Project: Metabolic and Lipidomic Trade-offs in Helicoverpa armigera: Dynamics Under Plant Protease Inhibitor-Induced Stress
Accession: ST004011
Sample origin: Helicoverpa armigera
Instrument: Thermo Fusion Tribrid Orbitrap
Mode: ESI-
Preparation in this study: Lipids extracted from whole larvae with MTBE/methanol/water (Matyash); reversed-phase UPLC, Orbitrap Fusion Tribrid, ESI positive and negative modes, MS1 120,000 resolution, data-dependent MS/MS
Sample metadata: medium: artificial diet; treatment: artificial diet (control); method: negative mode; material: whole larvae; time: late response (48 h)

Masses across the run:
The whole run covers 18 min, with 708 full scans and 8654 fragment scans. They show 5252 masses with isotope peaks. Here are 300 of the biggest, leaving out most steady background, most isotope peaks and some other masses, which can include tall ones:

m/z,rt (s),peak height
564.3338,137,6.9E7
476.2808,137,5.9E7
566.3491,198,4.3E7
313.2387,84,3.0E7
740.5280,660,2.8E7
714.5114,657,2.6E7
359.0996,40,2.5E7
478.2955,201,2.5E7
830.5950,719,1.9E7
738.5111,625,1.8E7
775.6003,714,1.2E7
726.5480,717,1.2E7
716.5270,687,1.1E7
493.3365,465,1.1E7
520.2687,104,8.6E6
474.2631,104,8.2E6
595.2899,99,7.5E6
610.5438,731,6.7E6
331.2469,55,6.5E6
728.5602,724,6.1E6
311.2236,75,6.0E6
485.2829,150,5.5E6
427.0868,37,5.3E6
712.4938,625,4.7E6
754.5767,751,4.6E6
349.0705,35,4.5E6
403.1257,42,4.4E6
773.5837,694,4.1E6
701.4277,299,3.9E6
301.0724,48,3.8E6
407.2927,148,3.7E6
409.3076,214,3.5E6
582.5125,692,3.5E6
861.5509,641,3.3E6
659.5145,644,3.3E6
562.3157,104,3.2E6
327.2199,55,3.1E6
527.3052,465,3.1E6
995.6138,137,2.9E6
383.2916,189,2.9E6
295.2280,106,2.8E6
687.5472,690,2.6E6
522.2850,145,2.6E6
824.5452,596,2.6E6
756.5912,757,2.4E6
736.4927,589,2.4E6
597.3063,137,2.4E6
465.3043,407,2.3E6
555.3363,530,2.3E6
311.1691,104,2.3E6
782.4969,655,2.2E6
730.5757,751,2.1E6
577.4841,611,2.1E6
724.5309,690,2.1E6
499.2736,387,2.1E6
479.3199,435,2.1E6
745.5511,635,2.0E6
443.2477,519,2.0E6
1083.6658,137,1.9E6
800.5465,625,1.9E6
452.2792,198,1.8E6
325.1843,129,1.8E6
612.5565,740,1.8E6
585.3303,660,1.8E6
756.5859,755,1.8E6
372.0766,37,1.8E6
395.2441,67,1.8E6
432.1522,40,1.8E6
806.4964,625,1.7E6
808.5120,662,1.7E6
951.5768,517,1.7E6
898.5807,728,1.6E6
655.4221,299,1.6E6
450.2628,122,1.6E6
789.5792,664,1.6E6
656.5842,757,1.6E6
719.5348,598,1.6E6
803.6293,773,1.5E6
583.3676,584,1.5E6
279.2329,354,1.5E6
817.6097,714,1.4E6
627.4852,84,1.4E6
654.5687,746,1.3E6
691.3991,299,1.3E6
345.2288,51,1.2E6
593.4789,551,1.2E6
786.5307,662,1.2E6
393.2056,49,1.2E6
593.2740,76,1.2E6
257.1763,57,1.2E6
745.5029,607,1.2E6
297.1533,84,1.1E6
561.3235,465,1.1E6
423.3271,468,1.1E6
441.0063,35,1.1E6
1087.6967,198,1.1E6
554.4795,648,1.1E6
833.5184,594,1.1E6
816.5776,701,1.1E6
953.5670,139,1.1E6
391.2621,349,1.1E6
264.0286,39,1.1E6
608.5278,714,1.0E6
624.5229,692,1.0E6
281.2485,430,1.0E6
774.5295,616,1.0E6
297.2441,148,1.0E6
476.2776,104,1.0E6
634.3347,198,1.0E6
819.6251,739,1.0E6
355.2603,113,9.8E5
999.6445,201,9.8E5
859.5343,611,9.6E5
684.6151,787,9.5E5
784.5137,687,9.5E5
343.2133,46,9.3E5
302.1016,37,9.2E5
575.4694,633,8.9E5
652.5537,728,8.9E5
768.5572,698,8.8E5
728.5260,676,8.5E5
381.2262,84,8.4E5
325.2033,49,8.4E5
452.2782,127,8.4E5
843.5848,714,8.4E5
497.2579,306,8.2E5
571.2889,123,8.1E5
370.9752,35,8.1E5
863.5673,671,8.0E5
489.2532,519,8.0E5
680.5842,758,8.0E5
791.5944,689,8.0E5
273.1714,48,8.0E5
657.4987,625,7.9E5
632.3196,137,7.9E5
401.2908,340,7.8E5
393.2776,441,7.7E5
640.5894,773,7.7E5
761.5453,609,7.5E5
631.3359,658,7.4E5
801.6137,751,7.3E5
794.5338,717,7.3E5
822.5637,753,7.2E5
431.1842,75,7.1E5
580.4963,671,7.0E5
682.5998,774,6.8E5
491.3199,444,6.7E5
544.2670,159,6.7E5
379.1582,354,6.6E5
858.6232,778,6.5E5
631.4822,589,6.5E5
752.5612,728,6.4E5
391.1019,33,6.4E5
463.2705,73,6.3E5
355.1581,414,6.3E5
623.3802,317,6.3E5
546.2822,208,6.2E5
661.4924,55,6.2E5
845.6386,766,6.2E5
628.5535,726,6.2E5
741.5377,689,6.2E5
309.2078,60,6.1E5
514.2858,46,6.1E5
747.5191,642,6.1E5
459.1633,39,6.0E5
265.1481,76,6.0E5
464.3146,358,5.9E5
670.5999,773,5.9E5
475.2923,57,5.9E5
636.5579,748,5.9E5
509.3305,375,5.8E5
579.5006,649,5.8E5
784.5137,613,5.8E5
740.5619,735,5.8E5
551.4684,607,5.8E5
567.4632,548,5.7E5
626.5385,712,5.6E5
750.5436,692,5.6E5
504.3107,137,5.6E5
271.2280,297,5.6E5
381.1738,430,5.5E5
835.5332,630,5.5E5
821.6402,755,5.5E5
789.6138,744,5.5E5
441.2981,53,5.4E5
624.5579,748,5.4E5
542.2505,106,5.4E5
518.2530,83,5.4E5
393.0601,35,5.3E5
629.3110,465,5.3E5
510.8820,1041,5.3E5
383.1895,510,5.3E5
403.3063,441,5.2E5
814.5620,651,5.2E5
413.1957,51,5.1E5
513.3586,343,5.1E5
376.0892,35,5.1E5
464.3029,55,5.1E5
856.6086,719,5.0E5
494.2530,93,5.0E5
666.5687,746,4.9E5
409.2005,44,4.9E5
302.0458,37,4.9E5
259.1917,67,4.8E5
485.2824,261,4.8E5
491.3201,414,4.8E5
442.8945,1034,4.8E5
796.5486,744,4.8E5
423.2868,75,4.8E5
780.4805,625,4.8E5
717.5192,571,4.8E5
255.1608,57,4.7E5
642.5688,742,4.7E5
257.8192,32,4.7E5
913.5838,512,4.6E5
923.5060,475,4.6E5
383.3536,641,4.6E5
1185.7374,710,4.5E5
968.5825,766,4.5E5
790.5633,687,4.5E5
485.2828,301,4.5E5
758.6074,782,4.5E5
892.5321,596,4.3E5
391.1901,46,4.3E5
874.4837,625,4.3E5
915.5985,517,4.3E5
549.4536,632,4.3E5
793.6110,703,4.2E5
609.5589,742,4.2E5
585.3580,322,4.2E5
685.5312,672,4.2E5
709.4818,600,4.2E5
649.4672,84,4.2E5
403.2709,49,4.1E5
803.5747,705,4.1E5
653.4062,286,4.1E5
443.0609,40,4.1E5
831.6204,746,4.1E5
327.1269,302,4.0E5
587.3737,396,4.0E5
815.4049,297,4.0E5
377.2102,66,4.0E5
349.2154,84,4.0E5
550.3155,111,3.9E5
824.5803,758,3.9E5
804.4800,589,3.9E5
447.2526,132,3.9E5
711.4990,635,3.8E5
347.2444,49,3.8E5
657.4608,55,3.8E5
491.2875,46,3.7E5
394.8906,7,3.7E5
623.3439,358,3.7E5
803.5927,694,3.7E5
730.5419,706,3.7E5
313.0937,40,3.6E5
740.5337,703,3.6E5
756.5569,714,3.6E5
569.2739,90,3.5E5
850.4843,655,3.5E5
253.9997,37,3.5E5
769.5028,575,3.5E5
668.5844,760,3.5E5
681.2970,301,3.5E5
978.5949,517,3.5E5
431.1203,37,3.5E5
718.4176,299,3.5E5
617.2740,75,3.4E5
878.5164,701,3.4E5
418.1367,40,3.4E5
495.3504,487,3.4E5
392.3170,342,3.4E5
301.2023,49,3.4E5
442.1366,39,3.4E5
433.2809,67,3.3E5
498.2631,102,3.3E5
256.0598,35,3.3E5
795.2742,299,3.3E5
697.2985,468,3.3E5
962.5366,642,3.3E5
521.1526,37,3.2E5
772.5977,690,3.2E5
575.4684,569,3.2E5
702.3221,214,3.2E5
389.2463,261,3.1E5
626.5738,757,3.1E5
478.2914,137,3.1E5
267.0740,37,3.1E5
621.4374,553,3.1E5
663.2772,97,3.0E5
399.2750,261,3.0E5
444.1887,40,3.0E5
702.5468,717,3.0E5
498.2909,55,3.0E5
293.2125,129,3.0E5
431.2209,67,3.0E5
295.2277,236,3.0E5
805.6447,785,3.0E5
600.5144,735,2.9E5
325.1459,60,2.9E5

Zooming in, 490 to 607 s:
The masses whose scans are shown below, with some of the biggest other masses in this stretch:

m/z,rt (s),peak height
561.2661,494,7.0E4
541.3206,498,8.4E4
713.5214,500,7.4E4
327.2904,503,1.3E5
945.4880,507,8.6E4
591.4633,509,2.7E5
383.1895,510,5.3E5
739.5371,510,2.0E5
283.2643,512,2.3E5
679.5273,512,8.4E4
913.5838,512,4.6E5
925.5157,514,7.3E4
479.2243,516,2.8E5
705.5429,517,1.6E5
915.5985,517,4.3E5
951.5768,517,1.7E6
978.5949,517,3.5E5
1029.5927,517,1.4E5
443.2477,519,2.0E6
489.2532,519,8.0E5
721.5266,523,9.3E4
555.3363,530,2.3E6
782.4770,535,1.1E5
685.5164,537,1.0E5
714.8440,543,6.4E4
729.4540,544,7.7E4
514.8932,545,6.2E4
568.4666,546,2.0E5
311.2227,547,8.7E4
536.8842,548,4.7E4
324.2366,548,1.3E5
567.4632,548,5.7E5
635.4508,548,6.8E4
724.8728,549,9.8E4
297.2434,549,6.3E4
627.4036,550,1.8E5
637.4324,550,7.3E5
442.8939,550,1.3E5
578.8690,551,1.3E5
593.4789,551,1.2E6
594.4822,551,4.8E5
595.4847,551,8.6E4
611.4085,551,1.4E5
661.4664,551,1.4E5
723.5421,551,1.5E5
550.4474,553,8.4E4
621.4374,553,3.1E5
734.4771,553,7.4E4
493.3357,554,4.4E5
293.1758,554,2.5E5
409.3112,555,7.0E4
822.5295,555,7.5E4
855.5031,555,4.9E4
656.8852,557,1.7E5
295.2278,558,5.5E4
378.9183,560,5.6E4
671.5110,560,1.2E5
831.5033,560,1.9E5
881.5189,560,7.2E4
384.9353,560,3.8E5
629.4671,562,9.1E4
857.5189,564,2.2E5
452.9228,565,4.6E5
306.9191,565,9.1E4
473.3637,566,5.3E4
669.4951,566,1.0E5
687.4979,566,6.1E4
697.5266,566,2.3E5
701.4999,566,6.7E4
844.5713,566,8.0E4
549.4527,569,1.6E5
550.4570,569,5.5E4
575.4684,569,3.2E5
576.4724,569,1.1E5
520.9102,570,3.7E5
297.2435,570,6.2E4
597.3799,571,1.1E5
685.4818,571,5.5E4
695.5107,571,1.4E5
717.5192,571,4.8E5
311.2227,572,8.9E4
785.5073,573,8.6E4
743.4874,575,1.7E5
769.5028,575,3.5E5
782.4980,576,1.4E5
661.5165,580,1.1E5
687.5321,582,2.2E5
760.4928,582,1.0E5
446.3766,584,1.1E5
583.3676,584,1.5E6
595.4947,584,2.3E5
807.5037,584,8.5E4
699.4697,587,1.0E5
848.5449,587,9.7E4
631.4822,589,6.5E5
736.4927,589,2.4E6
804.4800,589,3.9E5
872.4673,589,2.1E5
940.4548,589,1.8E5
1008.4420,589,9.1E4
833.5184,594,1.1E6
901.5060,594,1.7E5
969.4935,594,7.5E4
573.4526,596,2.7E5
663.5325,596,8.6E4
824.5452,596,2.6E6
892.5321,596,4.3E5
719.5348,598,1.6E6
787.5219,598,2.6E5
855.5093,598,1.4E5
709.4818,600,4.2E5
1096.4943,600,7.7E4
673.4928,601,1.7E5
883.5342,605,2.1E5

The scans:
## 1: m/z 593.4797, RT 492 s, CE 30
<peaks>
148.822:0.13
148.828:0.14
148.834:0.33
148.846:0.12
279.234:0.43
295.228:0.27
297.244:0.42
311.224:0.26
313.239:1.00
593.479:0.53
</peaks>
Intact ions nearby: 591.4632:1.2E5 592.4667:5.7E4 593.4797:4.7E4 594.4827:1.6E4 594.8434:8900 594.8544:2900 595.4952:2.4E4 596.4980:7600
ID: Ion formula C36H65O6-; adduct and structure open. A better scan would help confirm this. (p = 0.96).
Peak formulas, by exact mass:
  279.234: C18H31O2-
  295.228: C18H31O3-
  297.244: C18H33O3-
  311.224: C18H31O4-
  313.239: C18H33O4-
  593.479: C36H65O6- precursor

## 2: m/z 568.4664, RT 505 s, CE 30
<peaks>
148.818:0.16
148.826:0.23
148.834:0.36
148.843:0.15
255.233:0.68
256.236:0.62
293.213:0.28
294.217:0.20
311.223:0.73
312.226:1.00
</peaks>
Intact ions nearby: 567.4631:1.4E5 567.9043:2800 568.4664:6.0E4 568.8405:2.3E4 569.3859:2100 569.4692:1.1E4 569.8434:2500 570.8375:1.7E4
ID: Ion formula C34H63O6-; adduct and structure open. What was isolated is the M+1 isotope of that ion.

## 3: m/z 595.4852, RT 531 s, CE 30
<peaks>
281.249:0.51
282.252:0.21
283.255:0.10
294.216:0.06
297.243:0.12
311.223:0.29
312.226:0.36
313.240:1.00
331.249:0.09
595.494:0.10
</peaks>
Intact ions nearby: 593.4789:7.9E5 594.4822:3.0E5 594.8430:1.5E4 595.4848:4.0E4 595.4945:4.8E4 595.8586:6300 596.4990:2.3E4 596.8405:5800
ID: Tentative composition C36H65O6-. What was isolated is the M+2 isotope of that ion. (p = 0.79) The spectrum may be mixed.

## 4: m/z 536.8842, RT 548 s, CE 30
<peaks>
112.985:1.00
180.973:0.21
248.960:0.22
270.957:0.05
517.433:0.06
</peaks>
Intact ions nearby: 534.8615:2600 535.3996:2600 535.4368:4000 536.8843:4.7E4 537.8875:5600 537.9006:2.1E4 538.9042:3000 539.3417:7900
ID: Likely inorganic or metal-containing ion. (p = 0.80)

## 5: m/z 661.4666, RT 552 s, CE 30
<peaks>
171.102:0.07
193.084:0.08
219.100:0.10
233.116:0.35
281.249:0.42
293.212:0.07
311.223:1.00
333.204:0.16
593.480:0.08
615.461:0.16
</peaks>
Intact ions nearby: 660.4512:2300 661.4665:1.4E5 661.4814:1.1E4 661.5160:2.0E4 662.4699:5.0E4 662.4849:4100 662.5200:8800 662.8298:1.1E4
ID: Ion formula C37H66NaO8-; adduct and structure open. This ion alone may not settle the call. (p = 0.98).
Peak formulas, by exact mass:
  171.102: C9H15O3-
  193.084: C9H14NaO3-
  219.100: C11H16NaO3-
  233.116: C12H18NaO3-
  281.249: C18H33O2-
  293.212: C18H29O3-
  311.223: C18H31O4-
  333.204: C18H30NaO4-
  593.480: C36H65O6- (loss of CHNaO2)
  615.461: C36H64NaO6- (loss of CH2O2)

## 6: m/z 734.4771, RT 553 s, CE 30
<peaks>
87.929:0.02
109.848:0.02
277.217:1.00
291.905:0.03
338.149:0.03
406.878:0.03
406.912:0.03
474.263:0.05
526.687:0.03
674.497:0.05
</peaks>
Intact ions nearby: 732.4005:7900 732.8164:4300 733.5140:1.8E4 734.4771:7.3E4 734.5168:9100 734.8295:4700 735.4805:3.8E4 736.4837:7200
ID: Likely formula C41H70NO8P ([M-H]-, ion C41H69NO8P-). (p = 0.71).
Peak formulas, by exact mass:
  277.217: C18H29O2-
  474.263: C23H41NO7P-

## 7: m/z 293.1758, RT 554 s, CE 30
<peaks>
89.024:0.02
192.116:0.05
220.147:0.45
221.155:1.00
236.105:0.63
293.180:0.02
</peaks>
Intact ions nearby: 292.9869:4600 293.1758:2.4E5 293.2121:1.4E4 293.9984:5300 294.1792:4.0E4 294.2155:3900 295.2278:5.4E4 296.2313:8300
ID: Formula candidates: C17H25O4-, score 0.89. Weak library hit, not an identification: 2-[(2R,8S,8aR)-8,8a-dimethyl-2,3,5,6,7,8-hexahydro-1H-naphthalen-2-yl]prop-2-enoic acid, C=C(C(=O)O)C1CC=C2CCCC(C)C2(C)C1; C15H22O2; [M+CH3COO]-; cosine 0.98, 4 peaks.

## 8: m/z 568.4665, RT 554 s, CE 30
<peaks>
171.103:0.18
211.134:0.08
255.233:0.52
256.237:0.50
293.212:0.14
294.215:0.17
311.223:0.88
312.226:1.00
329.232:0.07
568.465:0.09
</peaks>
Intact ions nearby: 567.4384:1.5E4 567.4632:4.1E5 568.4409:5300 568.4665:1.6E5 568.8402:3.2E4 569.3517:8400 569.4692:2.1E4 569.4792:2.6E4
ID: Ion formula C34H63O6-; adduct and structure open. What was isolated is the M+1 isotope of that ion. (p = 0.97)

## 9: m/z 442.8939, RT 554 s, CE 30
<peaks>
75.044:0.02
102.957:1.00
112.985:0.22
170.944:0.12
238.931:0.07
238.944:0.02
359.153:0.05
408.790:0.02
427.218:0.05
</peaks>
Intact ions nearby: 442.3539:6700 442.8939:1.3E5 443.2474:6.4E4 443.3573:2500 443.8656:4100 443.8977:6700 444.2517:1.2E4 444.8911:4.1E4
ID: Likely inorganic or metal-containing ion. (p = 0.80)

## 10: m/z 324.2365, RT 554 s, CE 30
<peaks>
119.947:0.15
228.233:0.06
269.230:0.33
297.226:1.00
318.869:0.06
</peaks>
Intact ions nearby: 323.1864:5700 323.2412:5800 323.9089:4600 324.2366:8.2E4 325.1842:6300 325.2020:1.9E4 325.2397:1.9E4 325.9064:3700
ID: Losses from the precursor: HCN to 297.226. Formula candidates: C19H34NOS-, score 0.89. Top candidate: [M-H]- of C19H35NOS. Under C19H34NOS-: fragment formulas: 297.226 C18H33OS-, 269.230 C17H33S-, 228.233 C14H30NO-.

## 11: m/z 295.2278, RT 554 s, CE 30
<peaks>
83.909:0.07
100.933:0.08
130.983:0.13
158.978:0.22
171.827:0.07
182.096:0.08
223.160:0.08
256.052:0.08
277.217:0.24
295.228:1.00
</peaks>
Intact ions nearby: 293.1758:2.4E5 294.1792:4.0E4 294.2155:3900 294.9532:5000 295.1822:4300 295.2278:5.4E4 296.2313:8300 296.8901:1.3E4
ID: Ion formula C18H31O3-; adduct and structure open. May be an in-source fragment.

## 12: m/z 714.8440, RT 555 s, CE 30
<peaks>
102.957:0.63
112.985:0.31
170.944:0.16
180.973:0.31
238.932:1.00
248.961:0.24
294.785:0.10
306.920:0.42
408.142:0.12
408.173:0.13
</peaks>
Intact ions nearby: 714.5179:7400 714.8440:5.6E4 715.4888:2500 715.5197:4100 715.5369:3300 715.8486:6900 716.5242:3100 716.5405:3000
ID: Likely salt cluster ion: C10H10O20ClNa10-. (p = 0.77)

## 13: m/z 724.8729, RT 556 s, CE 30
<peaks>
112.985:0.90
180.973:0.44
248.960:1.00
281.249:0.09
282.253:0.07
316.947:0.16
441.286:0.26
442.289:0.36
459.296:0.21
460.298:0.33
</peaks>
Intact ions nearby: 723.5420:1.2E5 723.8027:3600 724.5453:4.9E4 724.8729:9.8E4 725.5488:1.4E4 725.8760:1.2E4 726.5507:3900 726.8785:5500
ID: Likely salt cluster ion: C11H7O18F6Na8-. (p = 0.85)

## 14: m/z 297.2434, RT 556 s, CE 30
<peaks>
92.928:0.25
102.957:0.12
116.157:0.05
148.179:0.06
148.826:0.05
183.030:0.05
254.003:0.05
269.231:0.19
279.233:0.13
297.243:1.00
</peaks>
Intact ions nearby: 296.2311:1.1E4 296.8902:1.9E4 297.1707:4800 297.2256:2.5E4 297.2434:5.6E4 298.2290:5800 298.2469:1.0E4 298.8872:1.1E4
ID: Ion formula C18H33O3-; adduct and structure open. A better scan would help confirm this.

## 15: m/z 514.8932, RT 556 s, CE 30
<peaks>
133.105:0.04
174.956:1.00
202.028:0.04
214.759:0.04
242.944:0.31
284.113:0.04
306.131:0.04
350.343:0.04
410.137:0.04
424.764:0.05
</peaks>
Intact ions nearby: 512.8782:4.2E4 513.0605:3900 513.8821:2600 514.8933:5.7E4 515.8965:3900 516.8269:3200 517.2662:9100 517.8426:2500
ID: Likely inorganic or metal-containing ion. (p = 0.65)

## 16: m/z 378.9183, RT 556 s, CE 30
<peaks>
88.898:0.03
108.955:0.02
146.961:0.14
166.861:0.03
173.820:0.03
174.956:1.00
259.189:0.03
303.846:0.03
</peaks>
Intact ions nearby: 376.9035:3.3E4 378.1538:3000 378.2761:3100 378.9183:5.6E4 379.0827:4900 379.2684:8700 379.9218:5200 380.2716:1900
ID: Likely inorganic or metal-containing ion. (p = 0.65)

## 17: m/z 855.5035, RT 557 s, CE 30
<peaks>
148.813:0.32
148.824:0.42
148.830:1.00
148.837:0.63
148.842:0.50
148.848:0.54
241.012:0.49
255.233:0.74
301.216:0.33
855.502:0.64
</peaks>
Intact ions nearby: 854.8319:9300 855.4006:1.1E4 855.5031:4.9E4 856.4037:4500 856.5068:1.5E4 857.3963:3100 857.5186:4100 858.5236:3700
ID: Fragments are those of a phosphatidylinositol. Mass fits PI 16:0_20:5, C45H77O13P, as [M-H]-. Double-bond positions are not determined.
Peak formulas, by exact mass:
  241.012: C6H10O8P-
  255.233: C16H31O2-
  301.216: C20H29O2-
  855.502: C45H76O13P- precursor

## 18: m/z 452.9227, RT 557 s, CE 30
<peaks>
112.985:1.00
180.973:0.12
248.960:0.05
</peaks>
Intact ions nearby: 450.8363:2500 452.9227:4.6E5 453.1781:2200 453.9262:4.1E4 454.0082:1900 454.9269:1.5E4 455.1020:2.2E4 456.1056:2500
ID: Likely salt cluster ion: C7H7O14Na6-. (p = 0.96)

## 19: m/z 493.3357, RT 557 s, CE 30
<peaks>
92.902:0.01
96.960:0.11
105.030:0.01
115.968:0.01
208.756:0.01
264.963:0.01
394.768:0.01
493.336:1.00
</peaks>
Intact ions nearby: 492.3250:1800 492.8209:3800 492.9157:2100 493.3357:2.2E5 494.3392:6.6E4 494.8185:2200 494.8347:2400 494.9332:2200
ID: [M-H]- of C29H50O4S; probably beta-Sitosteryl sulfate, CCC(CCC(C)C1CCC2C3CC=C4CC(OS(=O)(=O)O)CCC4(C)C3CCC12C)C(C)C or a near isomer. (p = 0.74).
Peak formulas, by exact mass:
  96.960: HO4S-
  493.336: C29H49O4S- precursor
Ranked candidates for C29H50O4S [M-H]-:
  beta-Sitosteryl sulfate, CCC(CCC(C)C1CCC2C3CC=C4CC(OS(=O)(=O)O)CCC4(C)C3CCC12C)C(C)C, p=28%
  CCC(CCC(C)C1CCC2C3=CCC4CC(OS(=O)(=O)O)CCC4(C)C3CCC21C)C(C)C, p=13%
  CC(C)CCCC(C)C1CCC2(C)C3CC=C4CC(OS(=O)(=O)O)CCC4(C)C3(C)CCC12C, p=9%
  CCC(CCC(C)C1CCC2C3C=CC4CC(OS(=O)(=O)O)CCC4(C)C3CCC12C)C(C)C, p=6%
  other, p=44%

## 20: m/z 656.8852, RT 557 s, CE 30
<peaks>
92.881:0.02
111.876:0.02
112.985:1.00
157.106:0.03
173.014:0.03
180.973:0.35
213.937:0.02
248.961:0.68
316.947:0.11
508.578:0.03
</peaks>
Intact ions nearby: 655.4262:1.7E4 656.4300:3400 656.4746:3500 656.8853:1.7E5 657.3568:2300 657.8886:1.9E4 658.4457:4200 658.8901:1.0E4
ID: Likely inorganic or metal-containing ion. (p = 0.80)

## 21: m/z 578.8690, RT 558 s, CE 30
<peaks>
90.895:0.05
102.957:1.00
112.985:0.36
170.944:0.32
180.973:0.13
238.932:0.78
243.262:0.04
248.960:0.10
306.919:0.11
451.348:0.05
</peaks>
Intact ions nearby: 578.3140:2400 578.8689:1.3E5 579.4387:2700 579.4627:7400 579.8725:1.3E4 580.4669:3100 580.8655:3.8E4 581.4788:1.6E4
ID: Likely inorganic or metal-containing ion. (p = 0.80)

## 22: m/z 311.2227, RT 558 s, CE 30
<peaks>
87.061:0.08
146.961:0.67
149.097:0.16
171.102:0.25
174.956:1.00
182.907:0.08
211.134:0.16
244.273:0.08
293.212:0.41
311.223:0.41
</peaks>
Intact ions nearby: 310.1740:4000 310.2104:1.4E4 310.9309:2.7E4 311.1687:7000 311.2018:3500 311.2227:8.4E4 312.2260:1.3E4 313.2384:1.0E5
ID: Tentative composition C18H31O4-.

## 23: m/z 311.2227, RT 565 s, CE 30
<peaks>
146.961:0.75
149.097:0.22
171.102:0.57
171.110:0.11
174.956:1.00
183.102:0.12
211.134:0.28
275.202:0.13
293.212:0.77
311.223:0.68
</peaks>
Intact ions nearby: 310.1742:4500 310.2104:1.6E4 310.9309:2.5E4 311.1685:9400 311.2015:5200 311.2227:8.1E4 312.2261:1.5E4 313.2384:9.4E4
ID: Tentative composition C18H31O4-. May be an in-source fragment. (p = 0.67).
Peak formulas, by exact mass:
  149.097: C10H13O-
  171.102: C9H15O3-
  183.102: C10H15O3-
  211.134: C12H19O3-
  275.202: C18H27O2- (loss of 2 H2O)
  293.212: C18H29O3- (loss of H2O)
  311.223: C18H31O4- precursor

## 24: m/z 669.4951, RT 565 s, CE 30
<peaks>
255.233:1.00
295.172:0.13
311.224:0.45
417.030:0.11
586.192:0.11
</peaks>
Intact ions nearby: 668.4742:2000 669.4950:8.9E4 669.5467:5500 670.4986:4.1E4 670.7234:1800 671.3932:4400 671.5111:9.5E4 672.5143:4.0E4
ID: Tentative composition C38H69O9-. (p = 0.61).
Peak formulas, by exact mass:
  255.233: C16H31O2-
  295.172: C20H23O2-
  311.224: C18H31O4-

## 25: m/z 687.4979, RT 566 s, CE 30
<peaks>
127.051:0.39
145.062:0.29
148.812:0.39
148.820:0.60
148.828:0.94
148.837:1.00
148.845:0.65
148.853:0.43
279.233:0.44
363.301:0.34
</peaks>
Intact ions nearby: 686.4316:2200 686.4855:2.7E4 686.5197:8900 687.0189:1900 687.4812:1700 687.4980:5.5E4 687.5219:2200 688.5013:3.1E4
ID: Unknown.

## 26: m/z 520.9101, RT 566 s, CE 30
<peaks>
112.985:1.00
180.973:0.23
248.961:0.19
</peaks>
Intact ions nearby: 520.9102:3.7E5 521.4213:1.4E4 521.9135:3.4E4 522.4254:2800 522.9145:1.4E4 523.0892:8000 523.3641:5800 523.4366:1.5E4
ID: Likely inorganic or metal-containing ion. (p = 0.80)

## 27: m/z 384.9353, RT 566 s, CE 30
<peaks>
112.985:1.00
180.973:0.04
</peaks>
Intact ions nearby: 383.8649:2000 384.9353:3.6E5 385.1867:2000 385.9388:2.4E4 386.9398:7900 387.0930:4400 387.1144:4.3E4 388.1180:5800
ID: Likely salt cluster ion: C6O6F9Na2-. (p = 0.96)

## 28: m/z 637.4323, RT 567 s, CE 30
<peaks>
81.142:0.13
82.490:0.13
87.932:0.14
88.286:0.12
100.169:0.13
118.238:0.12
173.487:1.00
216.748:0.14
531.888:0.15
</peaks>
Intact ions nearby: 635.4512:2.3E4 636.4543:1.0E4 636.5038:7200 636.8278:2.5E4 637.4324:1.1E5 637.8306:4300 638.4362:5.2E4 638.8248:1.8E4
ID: Tentative composition C36H61O9-. A better scan would help confirm this. Much of the strong signal is not assigned to this ion.

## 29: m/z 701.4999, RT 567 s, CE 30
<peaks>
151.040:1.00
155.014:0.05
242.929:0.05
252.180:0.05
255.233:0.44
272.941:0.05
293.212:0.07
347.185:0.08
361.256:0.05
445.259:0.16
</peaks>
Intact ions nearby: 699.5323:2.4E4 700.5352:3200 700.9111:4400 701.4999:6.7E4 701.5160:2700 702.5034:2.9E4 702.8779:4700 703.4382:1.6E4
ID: Formula candidates: C42H69O8-, score 0.87. Top candidate: [M-H]- of C42H70O8. Under C42H69O8-: fragments: 445.259 C26H37O6-, 361.256 C26H33O-, 347.185 C20H27O5-, 293.212 C18H29O3-, 255.233 C16H31O2-, 151.040 C8H7O3-.

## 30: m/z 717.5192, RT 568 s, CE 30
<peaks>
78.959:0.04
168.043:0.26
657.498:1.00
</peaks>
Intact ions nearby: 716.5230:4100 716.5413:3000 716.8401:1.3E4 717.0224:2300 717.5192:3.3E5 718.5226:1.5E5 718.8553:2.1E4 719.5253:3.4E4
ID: Ion formula C38H74N2O8P-; adduct and structure open. (p = 0.97).
Peak formulas, by exact mass:
  78.959: O3P-
  168.043: C4H11NO4P-
  657.498: C36H70N2O6P- (loss of C2H4O2)

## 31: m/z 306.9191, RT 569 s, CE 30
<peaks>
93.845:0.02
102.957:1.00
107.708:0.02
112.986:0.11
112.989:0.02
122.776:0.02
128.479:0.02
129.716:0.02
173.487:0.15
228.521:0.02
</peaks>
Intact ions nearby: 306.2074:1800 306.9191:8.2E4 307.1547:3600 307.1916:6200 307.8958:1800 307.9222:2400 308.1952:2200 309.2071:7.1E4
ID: Likely salt cluster ion: C4O4ClF6Na2-. (p = 0.94)

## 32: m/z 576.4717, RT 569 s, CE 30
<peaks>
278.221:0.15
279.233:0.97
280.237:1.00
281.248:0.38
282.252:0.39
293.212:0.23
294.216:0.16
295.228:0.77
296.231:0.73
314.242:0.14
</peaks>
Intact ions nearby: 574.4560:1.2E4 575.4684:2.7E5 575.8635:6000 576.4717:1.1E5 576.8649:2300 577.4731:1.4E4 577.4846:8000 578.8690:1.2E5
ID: Ion formula C36H63O5-; adduct and structure open. What was isolated is the M+1 isotope of that ion. (p = 0.97)

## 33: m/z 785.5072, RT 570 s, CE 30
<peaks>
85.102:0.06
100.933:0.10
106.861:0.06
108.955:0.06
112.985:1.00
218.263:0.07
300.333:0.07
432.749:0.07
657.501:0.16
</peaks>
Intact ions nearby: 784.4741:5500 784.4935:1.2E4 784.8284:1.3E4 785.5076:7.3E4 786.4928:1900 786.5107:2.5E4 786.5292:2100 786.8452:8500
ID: Tentative composition C39H75N2NaO10P-. This ion alone may not settle the call. (p = 0.67).
Peak formulas, by exact mass:
  85.102: C6H13-
  112.985: C2H2NaO4-

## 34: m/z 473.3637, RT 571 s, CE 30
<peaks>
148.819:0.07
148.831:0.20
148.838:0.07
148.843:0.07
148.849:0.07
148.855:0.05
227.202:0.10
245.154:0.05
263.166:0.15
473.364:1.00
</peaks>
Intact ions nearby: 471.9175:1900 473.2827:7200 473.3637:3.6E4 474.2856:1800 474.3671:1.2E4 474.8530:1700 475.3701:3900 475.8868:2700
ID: Tentative composition C30H49O4-.

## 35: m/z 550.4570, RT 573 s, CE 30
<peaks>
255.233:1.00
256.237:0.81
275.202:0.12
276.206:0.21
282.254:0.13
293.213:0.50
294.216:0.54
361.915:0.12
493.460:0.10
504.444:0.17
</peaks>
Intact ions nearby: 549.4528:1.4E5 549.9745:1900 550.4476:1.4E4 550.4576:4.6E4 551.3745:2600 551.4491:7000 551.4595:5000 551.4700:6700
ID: Ion formula C34H61O5-; adduct and structure open. What was isolated is the M+1 isotope of that ion.

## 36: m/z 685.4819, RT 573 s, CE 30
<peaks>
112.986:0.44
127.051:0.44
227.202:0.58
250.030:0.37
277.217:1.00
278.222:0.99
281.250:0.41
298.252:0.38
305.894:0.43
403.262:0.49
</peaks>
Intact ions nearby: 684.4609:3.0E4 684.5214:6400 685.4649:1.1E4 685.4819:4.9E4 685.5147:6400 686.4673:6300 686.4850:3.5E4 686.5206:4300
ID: Tentative composition C38H70O8P-. A better scan would help confirm this. Much of the strong signal is not assigned to this ion.

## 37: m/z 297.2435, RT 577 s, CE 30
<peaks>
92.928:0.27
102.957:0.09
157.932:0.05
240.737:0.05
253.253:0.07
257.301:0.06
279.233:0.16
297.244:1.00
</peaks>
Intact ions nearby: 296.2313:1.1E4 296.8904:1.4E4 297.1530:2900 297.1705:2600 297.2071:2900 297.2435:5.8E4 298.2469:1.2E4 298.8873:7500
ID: Tentative composition C18H33O3-. May be an in-source fragment.

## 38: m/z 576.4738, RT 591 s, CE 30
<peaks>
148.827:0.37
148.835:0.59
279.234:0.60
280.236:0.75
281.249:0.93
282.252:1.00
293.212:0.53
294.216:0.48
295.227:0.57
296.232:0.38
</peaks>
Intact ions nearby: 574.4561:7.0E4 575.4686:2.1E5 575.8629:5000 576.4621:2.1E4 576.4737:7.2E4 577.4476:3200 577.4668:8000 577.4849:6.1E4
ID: Ion formula C36H63O5-; adduct and structure open. What was isolated is the M+1 isotope of that ion.

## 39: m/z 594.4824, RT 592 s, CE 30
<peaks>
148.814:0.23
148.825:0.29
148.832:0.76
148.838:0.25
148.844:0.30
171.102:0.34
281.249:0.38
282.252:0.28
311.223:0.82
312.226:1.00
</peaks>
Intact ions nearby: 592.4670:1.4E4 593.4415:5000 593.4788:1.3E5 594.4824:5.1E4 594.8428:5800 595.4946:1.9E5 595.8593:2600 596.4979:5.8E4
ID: Ion formula C36H65O6-; adduct and structure open. What was isolated is the M+1 isotope of that ion.

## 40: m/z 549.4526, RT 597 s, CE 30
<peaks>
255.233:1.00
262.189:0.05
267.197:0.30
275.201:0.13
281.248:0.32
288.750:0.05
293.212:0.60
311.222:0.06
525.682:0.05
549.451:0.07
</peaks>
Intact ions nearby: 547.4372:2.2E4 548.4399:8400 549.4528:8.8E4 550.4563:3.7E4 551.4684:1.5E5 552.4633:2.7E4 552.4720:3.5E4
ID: Ion formula C34H61O5-; adduct and structure open. (p = 1.00).
Peak formulas, by exact mass:
  255.233: C16H31O2-
  267.197: C16H27O3-
  275.201: C18H27O2-
  281.248: C18H33O2-
  293.212: C18H29O3-
  311.222: C18H31O4-
  549.451: C34H61O5- precursor

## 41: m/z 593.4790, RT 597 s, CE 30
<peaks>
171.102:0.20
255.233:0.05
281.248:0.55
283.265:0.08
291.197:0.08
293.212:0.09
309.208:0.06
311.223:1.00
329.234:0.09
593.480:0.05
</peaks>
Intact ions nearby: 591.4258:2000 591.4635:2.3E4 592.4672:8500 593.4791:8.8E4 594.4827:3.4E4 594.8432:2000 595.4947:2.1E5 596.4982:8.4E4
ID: Ion formula C36H65O6-; adduct and structure open. (p = 1.00). Likely class: Fatty Acyls.
Peak formulas, by exact mass:
  171.102: C9H15O3-
  255.233: C16H31O2-
  281.248: C18H33O2-
  283.265: C18H35O2-
  291.197: C18H27O3-
  293.212: C18H29O3-
  309.208: C18H29O4-
  311.223: C18H31O4-
  329.234: C18H33O5-
  593.480: C36H65O6- precursor

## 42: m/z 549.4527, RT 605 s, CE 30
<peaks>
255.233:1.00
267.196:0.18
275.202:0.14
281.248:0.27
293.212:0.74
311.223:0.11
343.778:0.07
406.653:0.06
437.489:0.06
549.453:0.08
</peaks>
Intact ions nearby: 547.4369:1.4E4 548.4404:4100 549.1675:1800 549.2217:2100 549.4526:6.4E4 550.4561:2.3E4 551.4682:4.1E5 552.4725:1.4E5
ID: Ion formula C34H61O5-; adduct and structure open. (p = 1.00).
Peak formulas, by exact mass:
  255.233: C16H31O2-
  267.196: C16H27O3-
  275.202: C18H27O2-
  281.248: C18H33O2-
  293.212: C18H29O3-
  311.223: C18H31O4-
  549.453: C34H61O5- precursor

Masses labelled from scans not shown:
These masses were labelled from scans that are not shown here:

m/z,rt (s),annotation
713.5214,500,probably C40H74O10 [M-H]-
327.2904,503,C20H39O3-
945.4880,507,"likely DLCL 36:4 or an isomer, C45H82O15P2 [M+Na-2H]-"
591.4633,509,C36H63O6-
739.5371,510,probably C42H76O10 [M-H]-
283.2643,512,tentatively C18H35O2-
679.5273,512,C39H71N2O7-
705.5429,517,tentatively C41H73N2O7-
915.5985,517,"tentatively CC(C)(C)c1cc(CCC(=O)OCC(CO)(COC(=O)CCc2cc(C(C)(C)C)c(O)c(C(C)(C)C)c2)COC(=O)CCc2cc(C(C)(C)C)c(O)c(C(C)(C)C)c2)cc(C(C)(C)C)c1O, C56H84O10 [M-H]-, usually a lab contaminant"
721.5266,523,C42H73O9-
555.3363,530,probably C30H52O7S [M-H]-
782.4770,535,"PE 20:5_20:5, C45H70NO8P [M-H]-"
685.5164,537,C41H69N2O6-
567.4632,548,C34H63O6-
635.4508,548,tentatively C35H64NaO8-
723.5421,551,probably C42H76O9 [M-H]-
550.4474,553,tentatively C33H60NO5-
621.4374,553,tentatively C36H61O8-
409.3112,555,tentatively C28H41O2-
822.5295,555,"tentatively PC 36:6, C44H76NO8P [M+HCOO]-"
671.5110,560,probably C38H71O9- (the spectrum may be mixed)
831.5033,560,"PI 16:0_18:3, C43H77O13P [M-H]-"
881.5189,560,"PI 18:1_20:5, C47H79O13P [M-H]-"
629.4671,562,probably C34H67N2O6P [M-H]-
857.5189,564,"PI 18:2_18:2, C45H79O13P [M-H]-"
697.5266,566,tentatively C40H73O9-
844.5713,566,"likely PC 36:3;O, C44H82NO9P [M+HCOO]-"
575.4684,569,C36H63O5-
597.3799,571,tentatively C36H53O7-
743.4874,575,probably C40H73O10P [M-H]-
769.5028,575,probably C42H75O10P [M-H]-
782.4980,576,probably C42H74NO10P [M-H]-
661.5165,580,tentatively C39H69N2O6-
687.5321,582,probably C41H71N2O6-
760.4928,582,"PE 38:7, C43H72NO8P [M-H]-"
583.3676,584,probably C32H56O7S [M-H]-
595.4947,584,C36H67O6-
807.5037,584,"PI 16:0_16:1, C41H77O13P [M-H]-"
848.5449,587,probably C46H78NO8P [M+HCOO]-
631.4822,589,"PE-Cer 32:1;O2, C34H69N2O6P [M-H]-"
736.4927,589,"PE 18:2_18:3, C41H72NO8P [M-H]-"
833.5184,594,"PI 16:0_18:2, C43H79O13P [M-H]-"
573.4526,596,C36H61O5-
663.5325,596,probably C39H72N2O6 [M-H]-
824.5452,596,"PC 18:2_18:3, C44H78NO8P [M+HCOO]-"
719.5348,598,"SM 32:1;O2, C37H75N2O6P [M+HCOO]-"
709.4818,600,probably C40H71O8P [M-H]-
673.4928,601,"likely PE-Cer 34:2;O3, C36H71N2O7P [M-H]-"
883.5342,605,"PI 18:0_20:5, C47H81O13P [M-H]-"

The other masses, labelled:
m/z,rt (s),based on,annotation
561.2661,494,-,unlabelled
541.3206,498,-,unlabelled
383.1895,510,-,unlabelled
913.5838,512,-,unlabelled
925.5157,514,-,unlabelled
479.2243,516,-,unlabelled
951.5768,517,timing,"probably [M+Cl]- of the molecule that gives 915.5985 (C56H84O10), usually a lab contaminant"
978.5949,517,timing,"probably [M+NO3]- of the molecule that gives 915.5985 (C56H84O10), usually a lab contaminant"
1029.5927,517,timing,"probably [M+CF3COO]- of the molecule that gives 915.5985 (C56H84O10), usually a lab contaminant"
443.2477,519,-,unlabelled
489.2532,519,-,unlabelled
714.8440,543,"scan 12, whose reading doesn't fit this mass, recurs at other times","unlabelled (perhaps background, or a peak's tail)"
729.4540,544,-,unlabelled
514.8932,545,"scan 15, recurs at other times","probably an inorganic or metal-containing ion (perhaps background, or a peak's tail)"
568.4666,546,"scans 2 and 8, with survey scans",probably an isotope peak of 567.4632
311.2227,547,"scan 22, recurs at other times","tentatively C18H31O4- (perhaps background, or a peak's tail)"
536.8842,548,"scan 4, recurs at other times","probably an inorganic or metal-containing ion (perhaps background, or a peak's tail)"
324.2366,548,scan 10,unlabelled
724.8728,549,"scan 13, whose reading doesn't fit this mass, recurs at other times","unlabelled (perhaps background, or a peak's tail)"
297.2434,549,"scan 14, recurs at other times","probably C18H33O3- (perhaps background, or a peak's tail)"
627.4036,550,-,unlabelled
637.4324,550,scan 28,tentatively C36H61O9- (the spectrum may be mixed)
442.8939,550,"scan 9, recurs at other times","probably an inorganic or metal-containing ion (perhaps background, or a peak's tail)"
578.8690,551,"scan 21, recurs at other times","probably an inorganic or metal-containing ion (perhaps background, or a peak's tail)"
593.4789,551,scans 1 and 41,probably C36H65O6-
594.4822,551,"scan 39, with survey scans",probably an isotope peak of 593.4789
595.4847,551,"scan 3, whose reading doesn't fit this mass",unlabelled
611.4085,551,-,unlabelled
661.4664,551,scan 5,probably C37H66NaO8-
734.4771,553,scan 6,probably C41H70NO8P [M-H]-
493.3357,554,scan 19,"likely beta-Sitosteryl sulfate or an isomer, C29H50O4S [M-H]-"
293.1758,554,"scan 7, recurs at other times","unlabelled (perhaps background, or a peak's tail)"
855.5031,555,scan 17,"PI 16:0_20:5, C45H77O13P [M-H]-"
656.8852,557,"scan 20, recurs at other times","probably an inorganic or metal-containing ion (perhaps background, or a peak's tail)"
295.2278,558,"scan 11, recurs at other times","probably C18H31O3- (perhaps background, or a peak's tail)"
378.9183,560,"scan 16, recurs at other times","probably an inorganic or metal-containing ion (perhaps background, or a peak's tail)"
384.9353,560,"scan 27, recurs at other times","probably a salt cluster ion (perhaps background, or a peak's tail)"
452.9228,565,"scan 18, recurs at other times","probably a salt cluster ion (perhaps background, or a peak's tail)"
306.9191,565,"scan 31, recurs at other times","probably a salt cluster ion (perhaps background, or a peak's tail)"
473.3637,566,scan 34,tentatively C30H49O4-
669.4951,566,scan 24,tentatively C38H69O9-
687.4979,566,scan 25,unlabelled
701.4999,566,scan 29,unlabelled
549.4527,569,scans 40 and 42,C34H61O5-
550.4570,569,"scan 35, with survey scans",probably an isotope peak of 549.4527
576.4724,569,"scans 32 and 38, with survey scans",probably an isotope peak of 575.4684
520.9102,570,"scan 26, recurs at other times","probably an inorganic or metal-containing ion (perhaps background, or a peak's tail)"
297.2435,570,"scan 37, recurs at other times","tentatively C18H33O3- (perhaps background, or a peak's tail)"
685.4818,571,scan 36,tentatively C38H70O8P- (the spectrum may be mixed)
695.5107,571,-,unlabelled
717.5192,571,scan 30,C38H74N2O8P-
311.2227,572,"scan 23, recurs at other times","tentatively C18H31O4- (perhaps background, or a peak's tail)"
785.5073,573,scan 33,tentatively C39H75N2NaO10P-
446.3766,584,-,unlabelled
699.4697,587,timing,probably [M-H+HCOONa]- of the molecule that gives 631.4822 (PE-Cer 32:1;O2)
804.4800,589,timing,probably [M-H+HCOONa]- of the molecule that gives 736.4927 (PE 18:2_18:3)
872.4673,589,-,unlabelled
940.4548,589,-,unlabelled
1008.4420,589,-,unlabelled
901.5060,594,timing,probably [M-H+HCOONa]- of the molecule that gives 833.5184 (PI 16:0_18:2)
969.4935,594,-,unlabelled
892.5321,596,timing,probably [M+HCOO+HCOONa]- of the molecule that gives 824.5452 (PC 18:2_18:3)
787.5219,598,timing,probably [M+HCOO+HCOONa]- of the molecule that gives 719.5348 (SM 32:1;O2)
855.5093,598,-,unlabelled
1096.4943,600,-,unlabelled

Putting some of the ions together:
- At 517 s, 4 masses probably come from one molecule, tentatively CC(C)(C)c1cc(CCC(=O)OCC(CO)(COC(=O)CCc2cc(C(C)(C)C)c(O)c(C(C)(C)C)c2)COC(=O)CCc2cc(C(C)(C)C)c(O)c(C(C)(C)C)c2)cc(C(C)(C)C)c1O (C56H84O10), usually a lab contaminant: 915.5985 [M-H]-, 951.5768 [M+Cl]-, 978.5949 [M+NO3]- and 1029.5927 [M+CF3COO]-.
- At 589 s, 2 masses probably come from one molecule, PE 18:2_18:3 (C41H72NO8P): 736.4927 [M-H]- and 804.4800 [M-H+HCOONa]-.
- At 589 s, 2 masses probably come from one molecule, PE-Cer 32:1;O2 (C34H69N2O6P): 631.4822 [M-H]- and 699.4697 [M-H+HCOONa]-.
- At 594 s, 2 masses probably come from one molecule, PI 16:0_18:2 (C43H79O13P): 833.5184 [M-H]- and 901.5060 [M-H+HCOONa]-.
- At 596 s, 2 masses probably come from one molecule, PC 18:2_18:3 (C44H78NO8P): 824.5452 [M+HCOO]- and 892.5321 [M+HCOO+HCOONa]-.
- At 598 s, 2 masses probably come from one molecule, SM 32:1;O2 (C37H75N2O6P): 719.5348 [M+HCOO]- and 787.5219 [M+HCOO+HCOONa]-.